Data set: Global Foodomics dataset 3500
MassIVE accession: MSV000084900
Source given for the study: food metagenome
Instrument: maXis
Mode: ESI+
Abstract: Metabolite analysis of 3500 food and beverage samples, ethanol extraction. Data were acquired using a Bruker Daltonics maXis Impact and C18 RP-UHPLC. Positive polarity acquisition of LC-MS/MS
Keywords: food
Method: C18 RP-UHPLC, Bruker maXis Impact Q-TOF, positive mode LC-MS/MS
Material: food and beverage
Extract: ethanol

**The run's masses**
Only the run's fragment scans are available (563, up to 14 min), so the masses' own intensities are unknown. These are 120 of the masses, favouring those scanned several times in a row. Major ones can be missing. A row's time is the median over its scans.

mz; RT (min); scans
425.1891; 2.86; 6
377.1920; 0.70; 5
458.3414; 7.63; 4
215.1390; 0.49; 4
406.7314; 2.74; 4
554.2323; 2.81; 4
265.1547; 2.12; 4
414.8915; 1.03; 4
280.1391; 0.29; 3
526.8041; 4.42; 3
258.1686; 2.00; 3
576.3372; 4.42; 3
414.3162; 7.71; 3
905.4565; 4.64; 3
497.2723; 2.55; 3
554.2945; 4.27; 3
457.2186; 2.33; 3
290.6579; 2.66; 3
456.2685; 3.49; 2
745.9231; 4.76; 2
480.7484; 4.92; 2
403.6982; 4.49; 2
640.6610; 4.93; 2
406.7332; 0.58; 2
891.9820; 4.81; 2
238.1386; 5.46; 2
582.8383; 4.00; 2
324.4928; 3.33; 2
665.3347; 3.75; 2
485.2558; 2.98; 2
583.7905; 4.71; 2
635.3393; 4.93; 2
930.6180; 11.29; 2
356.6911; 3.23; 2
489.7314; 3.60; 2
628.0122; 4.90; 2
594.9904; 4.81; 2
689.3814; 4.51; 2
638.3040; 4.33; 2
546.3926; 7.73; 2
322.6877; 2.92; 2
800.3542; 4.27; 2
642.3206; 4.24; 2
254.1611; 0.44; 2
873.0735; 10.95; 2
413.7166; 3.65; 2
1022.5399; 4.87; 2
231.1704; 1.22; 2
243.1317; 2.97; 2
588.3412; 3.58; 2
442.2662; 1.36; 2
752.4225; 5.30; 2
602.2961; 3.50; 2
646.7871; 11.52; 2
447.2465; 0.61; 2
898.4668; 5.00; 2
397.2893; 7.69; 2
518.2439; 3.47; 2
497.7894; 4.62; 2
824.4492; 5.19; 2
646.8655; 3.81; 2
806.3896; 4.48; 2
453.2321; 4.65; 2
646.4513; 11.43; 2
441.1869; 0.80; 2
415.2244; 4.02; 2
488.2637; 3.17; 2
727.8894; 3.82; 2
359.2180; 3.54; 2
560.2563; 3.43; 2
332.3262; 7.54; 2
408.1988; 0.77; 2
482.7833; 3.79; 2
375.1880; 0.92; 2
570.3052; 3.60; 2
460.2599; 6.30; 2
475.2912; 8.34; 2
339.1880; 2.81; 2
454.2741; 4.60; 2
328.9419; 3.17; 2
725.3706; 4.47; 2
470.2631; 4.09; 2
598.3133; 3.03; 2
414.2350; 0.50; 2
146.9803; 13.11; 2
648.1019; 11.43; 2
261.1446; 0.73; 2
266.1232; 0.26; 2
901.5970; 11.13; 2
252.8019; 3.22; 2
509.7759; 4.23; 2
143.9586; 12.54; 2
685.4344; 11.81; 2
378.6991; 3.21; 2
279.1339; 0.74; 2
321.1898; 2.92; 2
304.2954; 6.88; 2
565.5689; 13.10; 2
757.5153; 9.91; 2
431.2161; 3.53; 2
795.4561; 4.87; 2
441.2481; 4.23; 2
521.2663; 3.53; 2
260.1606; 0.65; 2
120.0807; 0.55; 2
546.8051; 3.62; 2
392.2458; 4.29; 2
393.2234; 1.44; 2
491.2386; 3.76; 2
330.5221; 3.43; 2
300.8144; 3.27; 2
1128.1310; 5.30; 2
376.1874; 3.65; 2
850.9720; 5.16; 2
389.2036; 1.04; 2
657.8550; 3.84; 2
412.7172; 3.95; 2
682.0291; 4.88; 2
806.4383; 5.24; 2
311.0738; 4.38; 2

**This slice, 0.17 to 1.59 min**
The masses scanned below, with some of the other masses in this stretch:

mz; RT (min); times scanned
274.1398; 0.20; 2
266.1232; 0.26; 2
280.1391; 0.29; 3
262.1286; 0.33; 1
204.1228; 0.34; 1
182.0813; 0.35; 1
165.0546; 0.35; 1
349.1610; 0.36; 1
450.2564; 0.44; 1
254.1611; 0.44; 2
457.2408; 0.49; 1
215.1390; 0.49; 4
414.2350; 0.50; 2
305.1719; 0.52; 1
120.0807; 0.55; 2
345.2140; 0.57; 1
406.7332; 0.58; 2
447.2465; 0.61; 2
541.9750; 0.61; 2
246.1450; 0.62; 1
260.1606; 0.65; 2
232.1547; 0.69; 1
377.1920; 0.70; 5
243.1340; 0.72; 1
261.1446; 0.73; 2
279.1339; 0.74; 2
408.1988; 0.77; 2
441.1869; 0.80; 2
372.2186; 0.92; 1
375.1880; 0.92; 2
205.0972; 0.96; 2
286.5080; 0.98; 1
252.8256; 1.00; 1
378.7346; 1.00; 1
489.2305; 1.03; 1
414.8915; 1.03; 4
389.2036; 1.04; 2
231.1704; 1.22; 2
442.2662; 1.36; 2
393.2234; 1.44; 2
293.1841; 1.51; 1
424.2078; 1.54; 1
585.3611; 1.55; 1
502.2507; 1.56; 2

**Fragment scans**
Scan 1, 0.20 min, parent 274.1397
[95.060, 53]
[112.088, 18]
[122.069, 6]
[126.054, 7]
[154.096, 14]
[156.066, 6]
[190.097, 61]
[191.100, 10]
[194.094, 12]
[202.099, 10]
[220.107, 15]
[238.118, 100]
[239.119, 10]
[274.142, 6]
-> C11H20N3O5+; most likely C11H19N3O5 as [M+H]+. No structure assigned.
Structure candidates for C11H19N3O5 [M+H]+, most likely first:
8% O=CC(NCCc1c[nH]cn1)C(O)C(O)C(O)CO (in silico)
5% O=C(CNCCc1cnc[nH]1)C(O)C(O)C(O)CO (in silico)
87% none of these
Peak formulas, by exact mass:
m/z 274.142 C11H20N3O5+ precursor
m/z 238.118 C11H16N3O3+ (loss of 2 H2O)
m/z 220.107 C11H14N3O2+ (loss of 3 H2O)
m/z 190.097 C10H12N3O+
m/z 156.066 C7H10NO3+ (loss of C4H10N2O2)
m/z 126.054 C6H8NO2+ (loss of C5H12N2O3)
m/z 112.088 C5H10N3+ (loss of C6H10O5)
m/z 95.060 C5H7N2+ (loss of C6H13NO5)

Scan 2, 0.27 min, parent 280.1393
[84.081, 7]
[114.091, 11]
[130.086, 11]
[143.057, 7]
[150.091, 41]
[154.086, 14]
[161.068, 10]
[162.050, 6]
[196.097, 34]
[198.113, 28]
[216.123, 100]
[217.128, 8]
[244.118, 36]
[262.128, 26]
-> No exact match. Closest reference: a known compound, CC(C)(C)C(N)C(=O)OCC(=O)C(O)C(O)C(O)CO ([M+H]+ 294.1547), shifted by -14.0157 (-CH2). Ion C11H22NO7+, neutral C11H21NO7. The formula is firmer than the structure.
Peak formulas, by exact mass:
m/z 262.128 C11H20NO6+ (loss of H2O)
m/z 244.118 C11H18NO5+ (loss of 2 H2O)
m/z 216.123 C10H18NO4+ (loss of CH2O2 + H2O)
m/z 198.113 C10H16NO3+
m/z 196.097 C10H14NO3+
m/z 154.086 C8H12NO2+
m/z 150.091 C9H12NO+
m/z 130.086 C6H12NO2+ (loss of C5H10O5)
m/z 114.091 C6H12NO+ (loss of C5H10O6)
m/z 84.081 C5H10N+ (loss of C6H12O7)

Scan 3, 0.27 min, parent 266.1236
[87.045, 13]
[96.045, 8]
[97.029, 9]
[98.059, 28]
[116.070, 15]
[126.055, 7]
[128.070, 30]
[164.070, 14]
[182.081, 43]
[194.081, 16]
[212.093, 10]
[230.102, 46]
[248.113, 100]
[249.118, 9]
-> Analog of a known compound (O=CC(NCC(O)C(O)CO)C(O)C(O)C(O)CO); mass difference -18.0106, -H2O. That gives C10H20NO7+. Treat the relationship as a lead only.
Peak formulas, by exact mass:
m/z 248.113 C10H18NO6+ (loss of H2O)
m/z 230.102 C10H16NO5+ (loss of 2 H2O)
m/z 212.093 C10H14NO4+ (loss of 3 H2O)
m/z 194.081 C10H12NO3+
m/z 182.081 C9H12NO3+
m/z 164.070 C9H10NO2+
m/z 128.070 C6H10NO2+ (loss of C4H10O5)
m/z 126.055 C6H8NO2+
m/z 116.070 C5H10NO2+ (loss of C5H10O5)
m/z 98.059 C5H8NO+ (loss of C5H12O6)
m/z 97.029 C5H5O2+
m/z 96.045 C5H6NO+
m/z 87.045 C4H7O2+ (loss of C6H13NO5)

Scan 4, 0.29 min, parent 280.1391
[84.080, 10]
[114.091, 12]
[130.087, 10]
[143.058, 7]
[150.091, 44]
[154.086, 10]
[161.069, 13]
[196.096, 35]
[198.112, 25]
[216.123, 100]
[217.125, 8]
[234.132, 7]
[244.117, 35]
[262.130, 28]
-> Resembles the [M+H]+ spectrum of a known compound (CC(C)(C)C(N)C(=O)OCC(=O)C(O)C(O)C(O)CO, m/z 294.1547); the precursor differs by -CH2. Formula C11H21NO7, [M+H]+. Treat the relationship as a lead only.
Peak formulas, by exact mass:
m/z 244.117 C11H18NO5+ (loss of 2 H2O)
m/z 216.123 C10H18NO4+ (loss of CH2O2 + H2O)
m/z 198.112 C10H16NO3+
m/z 196.096 C10H14NO3+
m/z 154.086 C8H12NO2+
m/z 150.091 C9H12NO+
m/z 130.087 C6H12NO2+ (loss of C5H10O5)
m/z 114.091 C6H12NO+ (loss of C5H10O6)
m/z 84.080 C5H10N+ (loss of C6H12O7)

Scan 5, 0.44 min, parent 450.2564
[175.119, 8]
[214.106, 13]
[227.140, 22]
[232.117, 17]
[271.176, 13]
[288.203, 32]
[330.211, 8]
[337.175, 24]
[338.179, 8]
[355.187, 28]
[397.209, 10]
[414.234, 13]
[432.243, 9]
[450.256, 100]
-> Ion formula probably C18H36N5O8+.
Peak formulas, by exact mass:
m/z 450.256 C18H36N5O8+ precursor
m/z 432.243 C18H34N5O7+ (loss of H2O)
m/z 414.234 C18H32N5O6+ (loss of 2 H2O)
m/z 397.209 C18H29N4O6+ (loss of 2 H2O + NH3)
m/z 355.187 C17H27N2O6+
m/z 337.175 C17H25N2O5+
m/z 288.203 C12H26N5O3+ (loss of C6H10O5)
m/z 271.176 C12H23N4O3+ (loss of C6H13NO5)
m/z 227.140 C11H19N2O3+
m/z 175.119 C6H15N4O2+

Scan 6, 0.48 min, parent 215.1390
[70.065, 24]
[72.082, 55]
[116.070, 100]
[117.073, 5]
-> C10H18N2O3, seen as [M+H]+. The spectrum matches Valylproline, CC(C)C(N)C(=O)N1CCCC1C(=O)O (MSI level 2). Belongs to Organic acids and derivatives > Carboxylic acids and derivatives.
Peak formulas, by exact mass:
m/z 116.070 C5H10NO2+ (*N1CCCC1C(=O)O)
m/z 72.082 C4H10N+ valine immonium
m/z 70.065 C4H8N+ pyrrolinium (proline/pyrrolidine immonium)

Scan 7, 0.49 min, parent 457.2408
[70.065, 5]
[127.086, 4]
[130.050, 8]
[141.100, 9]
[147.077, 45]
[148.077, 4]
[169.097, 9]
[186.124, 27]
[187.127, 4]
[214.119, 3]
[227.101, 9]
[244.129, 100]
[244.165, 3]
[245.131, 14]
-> Ion formula probably C19H33N6O7+. The call may need more than this one scan.
Peak formulas, by exact mass:
m/z 244.129 C10H18N3O4+
m/z 186.124 C8H16N3O2+
m/z 169.097 C8H13N2O2+
m/z 148.077 C9H10NO+
m/z 147.077 C5H11N2O3+
m/z 130.050 C5H8NO3+
m/z 70.065 C4H8N+

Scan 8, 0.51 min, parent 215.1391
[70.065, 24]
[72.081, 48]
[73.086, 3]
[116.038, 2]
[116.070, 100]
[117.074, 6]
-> Level 2: Valylproline | C10H18N2O3 | [M+H]+ | CC(C)C(N)C(=O)N1CCCC1C(=O)O. Belongs to Organic acids and derivatives > Carboxylic acids and derivatives.
Peak formulas, by exact mass:
m/z 116.070 C5H10NO2+ (*N1CCCC1C(=O)O)
m/z 72.081 C4H10N+ valine immonium
m/z 70.065 C4H8N+ pyrrolinium (proline/pyrrolidine immonium)

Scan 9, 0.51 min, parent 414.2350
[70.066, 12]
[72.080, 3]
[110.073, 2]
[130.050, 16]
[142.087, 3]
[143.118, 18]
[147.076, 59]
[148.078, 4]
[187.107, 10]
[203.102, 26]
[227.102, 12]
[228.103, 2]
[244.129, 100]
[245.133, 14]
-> C18H32N5O6+; most likely C18H31N5O6 as [M+H]+. No structure assigned. Class: Polypeptides.
Structure candidates for C18H31N5O6 [M+H]+, most likely first:
6% CC(C)CC(NC(=O)CN)C(=O)N1CCCC1C(=O)NC(CCC(N)=O)C(=O)O (in silico)
5% CCC(C)C(NC(=O)CN)C(=O)N1CCCC1C(=O)NC(CCC(N)=O)C(=O)O (in silico)
89% none of these
Peak formulas, by exact mass:
m/z 244.129 C10H18N3O4+ (loss of C8H14N2O2)
m/z 227.102 C10H15N2O4+ (loss of C8H17N3O2)
m/z 203.102 C8H15N2O4+
m/z 187.107 C8H15N2O3+
m/z 147.076 C5H11N2O3+
m/z 143.118 C7H15N2O+
m/z 130.050 C5H8NO3+

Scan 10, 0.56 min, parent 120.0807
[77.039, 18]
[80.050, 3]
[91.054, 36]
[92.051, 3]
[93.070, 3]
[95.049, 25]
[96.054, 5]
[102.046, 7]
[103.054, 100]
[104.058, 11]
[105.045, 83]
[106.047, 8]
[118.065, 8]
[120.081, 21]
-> The ion is C8H10N+.
Peak formulas, by exact mass:
m/z 120.081 C8H10N+ precursor
m/z 103.054 C8H7+ (loss of NH3)
m/z 91.054 C7H7+ (loss of CH3N)
m/z 77.039 C6H5+ (loss of C2H5N)

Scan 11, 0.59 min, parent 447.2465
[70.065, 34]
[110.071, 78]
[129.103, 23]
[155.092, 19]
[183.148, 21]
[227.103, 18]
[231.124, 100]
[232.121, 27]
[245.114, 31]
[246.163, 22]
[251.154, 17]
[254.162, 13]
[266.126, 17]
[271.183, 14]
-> By mass alone: 155.092 C6H11N4O+, 129.103 C6H13N2O+, 110.071 C5H8N3+, 70.065 C4H8N+. Possible markers: 110.071 (histidine immonium), 70.065 (proline immonium). No confident formula. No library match.

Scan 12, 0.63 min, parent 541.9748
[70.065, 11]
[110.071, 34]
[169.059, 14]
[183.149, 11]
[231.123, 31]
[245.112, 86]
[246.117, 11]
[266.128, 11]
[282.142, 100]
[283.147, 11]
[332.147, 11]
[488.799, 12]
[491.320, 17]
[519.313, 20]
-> By mass alone: 110.071 C5H8N3+, 70.065 C4H8N+. Possible markers: 110.071 (histidine immonium). No confident formula. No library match.

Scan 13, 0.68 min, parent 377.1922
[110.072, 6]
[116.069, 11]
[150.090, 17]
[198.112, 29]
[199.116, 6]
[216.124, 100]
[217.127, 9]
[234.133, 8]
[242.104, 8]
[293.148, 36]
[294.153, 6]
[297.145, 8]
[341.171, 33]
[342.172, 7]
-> C16H29N2O8+; most likely C16H28N2O8 as [M+H]+. No structure assigned. Class: Carboxylic acids and derivatives.
Structure candidates for C16H28N2O8 [M+H]+, most likely first:
14% CC(C)C(NCC(=O)C(O)C(O)C(O)CO)C(=O)N1CCCC1C(=O)O (in silico)
86% none of these
Peak formulas, by exact mass:
m/z 341.171 C16H25N2O6+ (loss of 2 H2O)
m/z 297.145 C14H21N2O5+
m/z 293.148 C15H21N2O4+
m/z 242.104 C11H16NO5+ (loss of C5H13NO3)
m/z 234.133 C10H20NO5+ (loss of C6H9NO3)
m/z 216.124 C10H18NO4+ (loss of C6H11NO4)
m/z 198.112 C10H16NO3+ (loss of C6H13NO5)
m/z 150.090 C9H12NO+

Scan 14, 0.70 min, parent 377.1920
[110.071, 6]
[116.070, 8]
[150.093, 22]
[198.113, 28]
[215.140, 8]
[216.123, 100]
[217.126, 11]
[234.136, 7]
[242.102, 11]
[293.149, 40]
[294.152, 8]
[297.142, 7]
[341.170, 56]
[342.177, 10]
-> C16H29N2O8+; most likely C16H28N2O8 as [M+H]+. No structure assigned. Class: Carboxylic acids and derivatives.
Structure candidates for C16H28N2O8 [M+H]+, most likely first:
14% CC(C)C(NCC(=O)C(O)C(O)C(O)CO)C(=O)N1CCCC1C(=O)O (in silico)
86% none of these
Peak formulas, by exact mass:
m/z 341.170 C16H25N2O6+ (loss of 2 H2O)
m/z 293.149 C15H21N2O4+
m/z 242.102 C11H16NO5+ (loss of C5H13NO3)
m/z 216.123 C10H18NO4+ (loss of C6H11NO4)
m/z 215.140 C10H19N2O3+ (loss of C6H10O5)
m/z 198.113 C10H16NO3+ (loss of C6H13NO5)
m/z 116.070 C5H10NO2+

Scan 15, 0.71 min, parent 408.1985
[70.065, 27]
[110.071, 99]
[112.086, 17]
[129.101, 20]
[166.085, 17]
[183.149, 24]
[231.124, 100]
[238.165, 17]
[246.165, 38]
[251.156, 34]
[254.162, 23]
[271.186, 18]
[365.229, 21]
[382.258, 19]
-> Ion formula probably C16H30N3O9+. This scan alone may not settle the call.
Peak formulas, by exact mass:
m/z 254.162 C13H22N2O3+•
m/z 238.165 C10H24NO5+ (loss of C6H6N2O4)
m/z 231.124 C11H19O5+ (loss of C5H11N3O4)
m/z 183.149 C10H19N2O+
m/z 166.085 C9H12NO2+
m/z 129.101 C6H13N2O+
m/z 110.071 C5H8N3+
m/z 70.065 C4H8N+

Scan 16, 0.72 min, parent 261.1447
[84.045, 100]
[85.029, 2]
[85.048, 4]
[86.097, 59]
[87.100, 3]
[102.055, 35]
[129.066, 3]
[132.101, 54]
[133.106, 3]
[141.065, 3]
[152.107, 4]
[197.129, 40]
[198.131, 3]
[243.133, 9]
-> C11H21N2O5+; most likely C11H20N2O5 as [M+H]+. No structure assigned. Class: Carboxylic acids and derivatives.
Structure candidates for C11H20N2O5 [M+H]+, most likely first:
50% Glu-Leu, CC(C)CC(NC(=O)C(N)CCC(=O)O)C(=O)O
4% glutamylisoleucine, CCC(C)C(NC(=O)C(N)CCC(=O)O)C(=O)O
46% none of these
Peak formulas, by exact mass:
m/z 243.133 C11H19N2O4+ (loss of H2O)
m/z 197.129 C10H17N2O2+ (loss of CH2O2 + H2O)
m/z 152.107 C9H14NO+ (loss of C2H7NO4)
m/z 132.101 C6H14NO2+ (loss of C5H7NO3)
m/z 102.055 C4H8NO2+ (loss of C7H13NO3)
m/z 86.097 C5H12N+ (loss of C6H9NO5)
m/z 84.045 C4H6NO+ (loss of C7H15NO4)

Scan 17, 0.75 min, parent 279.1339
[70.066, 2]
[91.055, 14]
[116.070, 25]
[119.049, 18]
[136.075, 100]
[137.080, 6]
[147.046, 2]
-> tyrosyl-proline, C14H18N2O4, [M+H]+, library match (level 2). SMILES NC(Cc1ccc(O)cc1)C(=O)N1CCCC1C(=O)O. Belongs to Organic acids and derivatives > Carboxylic acids and derivatives.
Peak formulas, by exact mass:
m/z 136.075 C8H10NO+ tyrosine immonium
m/z 119.049 C8H7O+ (loss of C6H12N2O3)
m/z 116.070 C5H10NO2+ (*N1CCCC1C(=O)O)
m/z 91.055 C7H7+ benzyl/tropylium
m/z 70.066 C4H8N+ pyrrolinium (proline/pyrrolidine immonium)

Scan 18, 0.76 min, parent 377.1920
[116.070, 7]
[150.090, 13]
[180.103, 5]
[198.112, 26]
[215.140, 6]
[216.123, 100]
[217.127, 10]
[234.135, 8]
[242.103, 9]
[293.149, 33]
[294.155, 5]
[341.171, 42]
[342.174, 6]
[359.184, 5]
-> C16H29N2O8+; most likely C16H28N2O8 as [M+H]+. No structure assigned. Class: Carboxylic acids and derivatives.
Structure candidates for C16H28N2O8 [M+H]+, most likely first:
14% CC(C)C(NCC(=O)C(O)C(O)C(O)CO)C(=O)N1CCCC1C(=O)O (in silico)
86% none of these
Peak formulas, by exact mass:
m/z 341.171 C16H25N2O6+ (loss of 2 H2O)
m/z 293.149 C15H21N2O4+
m/z 242.103 C11H16NO5+ (loss of C5H13NO3)
m/z 234.135 C10H20NO5+ (loss of C6H9NO3)
m/z 216.123 C10H18NO4+ (loss of C6H11NO4)
m/z 215.140 C10H19N2O3+ (loss of C6H10O5)
m/z 198.112 C10H16NO3+ (loss of C6H13NO5)
m/z 180.103 C10H14NO2+ (loss of C6H15NO6)
m/z 150.090 C9H12NO+
m/z 116.070 C5H10NO2+

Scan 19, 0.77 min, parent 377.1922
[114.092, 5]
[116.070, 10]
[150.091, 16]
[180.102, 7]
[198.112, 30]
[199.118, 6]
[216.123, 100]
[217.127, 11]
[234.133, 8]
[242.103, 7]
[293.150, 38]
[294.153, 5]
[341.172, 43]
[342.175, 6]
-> C16H29N2O8+; most likely C16H28N2O8 as [M+H]+. No structure assigned. Class: Carboxylic acids and derivatives.
Structure candidates for C16H28N2O8 [M+H]+, most likely first:
14% CC(C)C(NCC(=O)C(O)C(O)C(O)CO)C(=O)N1CCCC1C(=O)O (in silico)
86% none of these
Peak formulas, by exact mass:
m/z 341.172 C16H25N2O6+ (loss of 2 H2O)
m/z 293.150 C15H21N2O4+
m/z 242.103 C11H16NO5+ (loss of C5H13NO3)
m/z 234.133 C10H20NO5+ (loss of C6H9NO3)
m/z 216.123 C10H18NO4+ (loss of C6H11NO4)
m/z 198.112 C10H16NO3+ (loss of C6H13NO5)
m/z 180.102 C10H14NO2+ (loss of C6H15NO6)
m/z 150.091 C9H12NO+
m/z 116.070 C5H10NO2+
m/z 114.092 C6H12NO+

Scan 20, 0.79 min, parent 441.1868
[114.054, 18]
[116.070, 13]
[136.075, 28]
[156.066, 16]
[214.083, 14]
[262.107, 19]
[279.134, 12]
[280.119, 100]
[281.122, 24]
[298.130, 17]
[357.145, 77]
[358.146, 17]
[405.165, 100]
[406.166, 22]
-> C20H29N2O9+; most likely C20H28N2O9 as [M+H]+. No structure assigned. Class: Carboxylic acids and derivatives.
Structure candidates for C20H28N2O9 [M+H]+, most likely first:
7% O=C(CNC(Cc1ccc(O)cc1)C(=O)N1CCCC1C(=O)O)C(O)C(O)C(O)CO (in silico)
6% O=C(O)C1CCCN1C(=O)C(Cc1ccc(O)cc1)NCC1(O)OC(CO)C(O)C1O (in silico)
87% none of these
Peak formulas, by exact mass:
m/z 405.165 C20H25N2O7+ (loss of 2 H2O)
m/z 357.145 C19H21N2O5+
m/z 298.130 C14H20NO6+ (loss of C6H9NO3)
m/z 280.119 C14H18NO5+ (loss of C6H11NO4)
m/z 279.134 C14H19N2O4+ (loss of C6H10O5)
m/z 262.107 C14H16NO4+ (loss of C6H13NO5)
m/z 214.083 C10H14O5+•
m/z 156.066 C7H10NO3+
m/z 136.075 C8H10NO+
m/z 116.070 C5H10NO2+
m/z 114.054 C5H8NO2+

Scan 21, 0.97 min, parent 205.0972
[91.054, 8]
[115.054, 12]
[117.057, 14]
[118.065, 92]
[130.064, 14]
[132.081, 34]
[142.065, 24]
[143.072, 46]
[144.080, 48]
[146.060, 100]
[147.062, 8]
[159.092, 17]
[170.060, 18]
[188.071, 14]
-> Neutral formula C11H12N2O2 ([M+H]+); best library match Tryptophan, SMILES NC(Cc1c[nH]c2ccccc12)C(=O)O. Class: Indoles and derivatives.
Peak formulas, by exact mass:
m/z 188.071 C11H10NO2+ (loss of NH3)
m/z 170.060 C11H8NO+ (loss of H2O + NH3)
m/z 159.092 C10H11N2+ tryptophan immonium
m/z 146.060 C9H8NO+ (loss of C2H5NO)
m/z 144.080 C10H10N+ (loss of CH3NO2)
m/z 143.072 C10H9N+•
m/z 142.065 C10H8N+ (loss of CH5NO2)
m/z 132.081 C9H10N+ (*Cc1c[nH]c2ccccc12)
m/z 130.064 C9H8N+ indolylmethyl (quinolinium)
m/z 118.065 C8H8N+ (*c1c[nH]c2ccccc12)
m/z 117.057 C8H7N+•
m/z 115.054 C9H7+ (loss of C2H6N2O2)
m/z 91.054 C7H7+ (loss of C4H6N2O2)

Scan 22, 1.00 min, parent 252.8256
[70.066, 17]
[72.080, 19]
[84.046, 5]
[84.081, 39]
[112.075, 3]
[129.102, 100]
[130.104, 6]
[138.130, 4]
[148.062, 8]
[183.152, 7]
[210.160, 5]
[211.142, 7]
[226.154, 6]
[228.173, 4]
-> No confident formula. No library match.

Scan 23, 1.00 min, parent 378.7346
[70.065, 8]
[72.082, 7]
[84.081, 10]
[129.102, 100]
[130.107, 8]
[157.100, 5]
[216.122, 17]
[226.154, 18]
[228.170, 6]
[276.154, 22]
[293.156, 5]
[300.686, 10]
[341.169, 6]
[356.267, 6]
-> By mass alone: 157.100 C12H13+, 84.081 C5H10N+, 72.082 C4H10N+, 70.065 C4H8N+. No confident formula. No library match.

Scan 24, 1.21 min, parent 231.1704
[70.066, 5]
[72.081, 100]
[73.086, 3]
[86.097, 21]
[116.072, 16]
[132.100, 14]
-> C11H23N2O3+; most likely C11H22N2O3 as [M+H]+. No structure assigned. Class: Carboxylic acids and derivatives.
Structure candidates for C11H22N2O3 [M+H]+, most likely first:
8% Valylleucine, CC(C)CC(NC(=O)C(N)C(C)C)C(=O)O
5% ValylIsoleucine, CCC(C)C(NC(=O)C(N)C(C)C)C(=O)O
87% none of these
Peak formulas, by exact mass:
m/z 86.097 C5H12N+ (loss of C6H11NO3)
m/z 72.081 C4H10N+ (loss of C7H13NO3)
m/z 70.066 C4H8N+ (loss of C7H15NO3)

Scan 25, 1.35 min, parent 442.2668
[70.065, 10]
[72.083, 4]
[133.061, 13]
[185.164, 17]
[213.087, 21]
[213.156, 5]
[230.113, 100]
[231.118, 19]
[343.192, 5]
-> C20H36N5O6+; most likely C20H35N5O6 as [M+H]+. No structure assigned.
Structure candidates for C20H35N5O6 [M+H]+, most likely first:
10% CCC(C)C(N)C(=O)NC(C(=O)N1CCCC1C(=O)NC(CC(N)=O)C(=O)O)C(C)C (in silico)
7% CC(C)CC(N)C(=O)NC(C(=O)N1CCCC1C(=O)NC(CC(N)=O)C(=O)O)C(C)C (in silico)
83% none of these
Peak formulas, by exact mass:
m/z 230.113 C9H16N3O4+
m/z 213.087 C9H13N2O4+
m/z 133.061 C4H9N2O3+
m/z 70.065 C4H8N+

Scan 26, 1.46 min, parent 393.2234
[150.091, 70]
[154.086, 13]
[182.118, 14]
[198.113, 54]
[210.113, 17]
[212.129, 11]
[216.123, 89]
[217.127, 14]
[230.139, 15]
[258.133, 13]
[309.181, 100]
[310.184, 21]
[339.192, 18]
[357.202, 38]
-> C17H33N2O8+; most likely C17H32N2O8 as [M+H]+. No structure assigned. Class: Carboxylic acids and derivatives.
Peak formulas, by exact mass:
m/z 357.202 C17H29N2O6+ (loss of 2 H2O)
m/z 339.192 C17H27N2O5+ (loss of 3 H2O)
m/z 309.181 C16H25N2O4+
m/z 258.133 C12H20NO5+ (loss of C5H13NO3)
m/z 230.139 C11H20NO4+ (loss of C6H13NO4)
m/z 216.123 C10H18NO4+ (loss of C7H15NO4)
m/z 212.129 C11H18NO3+ (loss of C6H15NO5)
m/z 210.113 C11H16NO3+
m/z 198.113 C10H16NO3+ (loss of C7H17NO5)
m/z 182.118 C10H16NO2+
m/z 154.086 C8H12NO2+
m/z 150.091 C9H12NO+

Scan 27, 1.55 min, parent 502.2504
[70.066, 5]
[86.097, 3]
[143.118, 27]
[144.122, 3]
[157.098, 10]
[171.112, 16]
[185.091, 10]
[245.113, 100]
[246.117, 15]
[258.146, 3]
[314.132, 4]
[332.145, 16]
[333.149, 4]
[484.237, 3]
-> C21H36N5O9+; most likely C21H35N5O9 as [M+H]+. No structure assigned. Class: Polypeptides.
Peak formulas, by exact mass:
m/z 332.145 C13H22N3O7+ (loss of C8H14N2O2)
m/z 245.113 C10H17N2O5+
m/z 185.091 C8H13N2O3+
m/z 171.112 C8H15N2O2+
m/z 157.098 C7H13N2O2+
m/z 143.118 C7H15N2O+
m/z 70.066 C4H8N+

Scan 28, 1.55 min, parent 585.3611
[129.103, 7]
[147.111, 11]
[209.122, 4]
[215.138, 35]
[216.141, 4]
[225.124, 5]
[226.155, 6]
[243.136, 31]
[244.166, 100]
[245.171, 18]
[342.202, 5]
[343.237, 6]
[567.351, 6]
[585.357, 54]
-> [M+H]+ of C27H48N6O8; a weak lead is CCC(C)C(NC(=O)C(N)CCC(=O)O)C(=O)NC(C(=O)N1CCCC1C(=O)NC(CCCCN)C(=O)O)C(C)C or something close to it. Class: Polypeptides.
Structure candidates for C27H48N6O8 [M+H]+, most likely first:
21% CCC(C)C(NC(=O)C(N)CCC(=O)O)C(=O)NC(C(=O)N1CCCC1C(=O)NC(CCCCN)C(=O)O)C(C)C
79% none of these
Peak formulas, by exact mass:
m/z 585.357 C27H49N6O8+ precursor
m/z 567.351 C27H47N6O7+ (loss of H2O)
m/z 343.237 C21H31N2O2+
m/z 342.202 C16H28N3O5+
m/z 244.166 C11H22N3O3+
m/z 243.136 C12H15N6+
m/z 226.155 C11H20N3O2+
m/z 225.124 C11H17N2O3+
m/z 215.138 C10H19N2O3+

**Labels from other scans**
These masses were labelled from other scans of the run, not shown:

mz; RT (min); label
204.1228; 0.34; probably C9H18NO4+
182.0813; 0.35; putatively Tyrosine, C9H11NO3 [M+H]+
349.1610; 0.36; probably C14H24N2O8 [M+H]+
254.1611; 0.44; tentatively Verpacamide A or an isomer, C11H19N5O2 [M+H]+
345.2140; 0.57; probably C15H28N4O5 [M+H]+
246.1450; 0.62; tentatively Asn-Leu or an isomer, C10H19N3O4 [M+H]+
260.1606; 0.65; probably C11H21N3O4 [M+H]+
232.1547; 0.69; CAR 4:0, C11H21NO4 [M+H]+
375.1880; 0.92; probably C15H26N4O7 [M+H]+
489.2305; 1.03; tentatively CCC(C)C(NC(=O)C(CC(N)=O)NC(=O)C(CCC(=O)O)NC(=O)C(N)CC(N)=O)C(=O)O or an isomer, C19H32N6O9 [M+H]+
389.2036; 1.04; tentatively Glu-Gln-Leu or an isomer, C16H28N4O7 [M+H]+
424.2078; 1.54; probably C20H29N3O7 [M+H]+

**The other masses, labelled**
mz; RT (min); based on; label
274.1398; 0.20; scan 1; probably C11H19N3O5 [M+H]+
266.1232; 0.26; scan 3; C10H20NO7+
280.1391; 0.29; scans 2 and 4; probably C11H21NO7 [M+H]+
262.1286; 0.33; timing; probably [M+H-H2O]+ of the molecule that gives 280.1391 (C11H21NO7)
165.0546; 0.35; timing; probably [M+H-NH3]+ of the molecule that gives 182.0813 (putatively Tyrosine)
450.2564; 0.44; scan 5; tentatively C18H36N5O8+
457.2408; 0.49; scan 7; tentatively C19H33N6O7+
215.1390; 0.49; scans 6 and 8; putatively Valylproline, C10H18N2O3 [M+H]+
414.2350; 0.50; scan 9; probably C18H31N5O6 [M+H]+
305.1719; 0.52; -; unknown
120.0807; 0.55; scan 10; C8H10N+
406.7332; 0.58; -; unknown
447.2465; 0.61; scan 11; unknown
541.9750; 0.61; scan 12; unknown
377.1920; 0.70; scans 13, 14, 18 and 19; probably C16H28N2O8 [M+H]+
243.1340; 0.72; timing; probably [M+H-H2O]+ of the molecule that gives 261.1446 (C11H20N2O5)
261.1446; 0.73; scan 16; probably C11H20N2O5 [M+H]+
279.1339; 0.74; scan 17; putatively tyrosyl-proline, C14H18N2O4 [M+H]+
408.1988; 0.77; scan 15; tentatively C16H30N3O9+
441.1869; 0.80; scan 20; probably C20H28N2O9 [M+H]+
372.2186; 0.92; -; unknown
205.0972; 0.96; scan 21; putatively Tryptophan, C11H12N2O2 [M+H]+
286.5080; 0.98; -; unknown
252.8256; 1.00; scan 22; unknown
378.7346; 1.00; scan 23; unknown
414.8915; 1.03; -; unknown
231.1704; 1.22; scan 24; probably C11H22N2O3 [M+H]+
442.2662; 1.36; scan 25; probably C20H35N5O6 [M+H]+
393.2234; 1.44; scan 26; probably C17H32N2O8 [M+H]+
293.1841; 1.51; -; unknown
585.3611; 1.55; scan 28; tentatively CCC(C)C(NC(=O)C(N)CCC(=O)O)C(=O)NC(C(=O)N1CCCC1C(=O)NC(CCCCN)C(=O)O)C(C)C or an isomer, C27H48N6O8 [M+H]+
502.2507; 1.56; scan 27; probably C21H35N5O9 [M+H]+

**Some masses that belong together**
- At 0.29 min, 2 masses probably come from one molecule, C11H21NO7: 280.1391 [M+H]+ and 262.1286 [M+H-H2O]+.
- At 0.35 min, 2 masses probably come from one molecule, putatively Tyrosine (C9H11NO3): 182.0813 [M+H]+ and 165.0546 [M+H-NH3]+.
- At 0.73 min, 2 masses probably come from one molecule, C11H20N2O5: 261.1446 [M+H]+ and 243.1340 [M+H-H2O]+.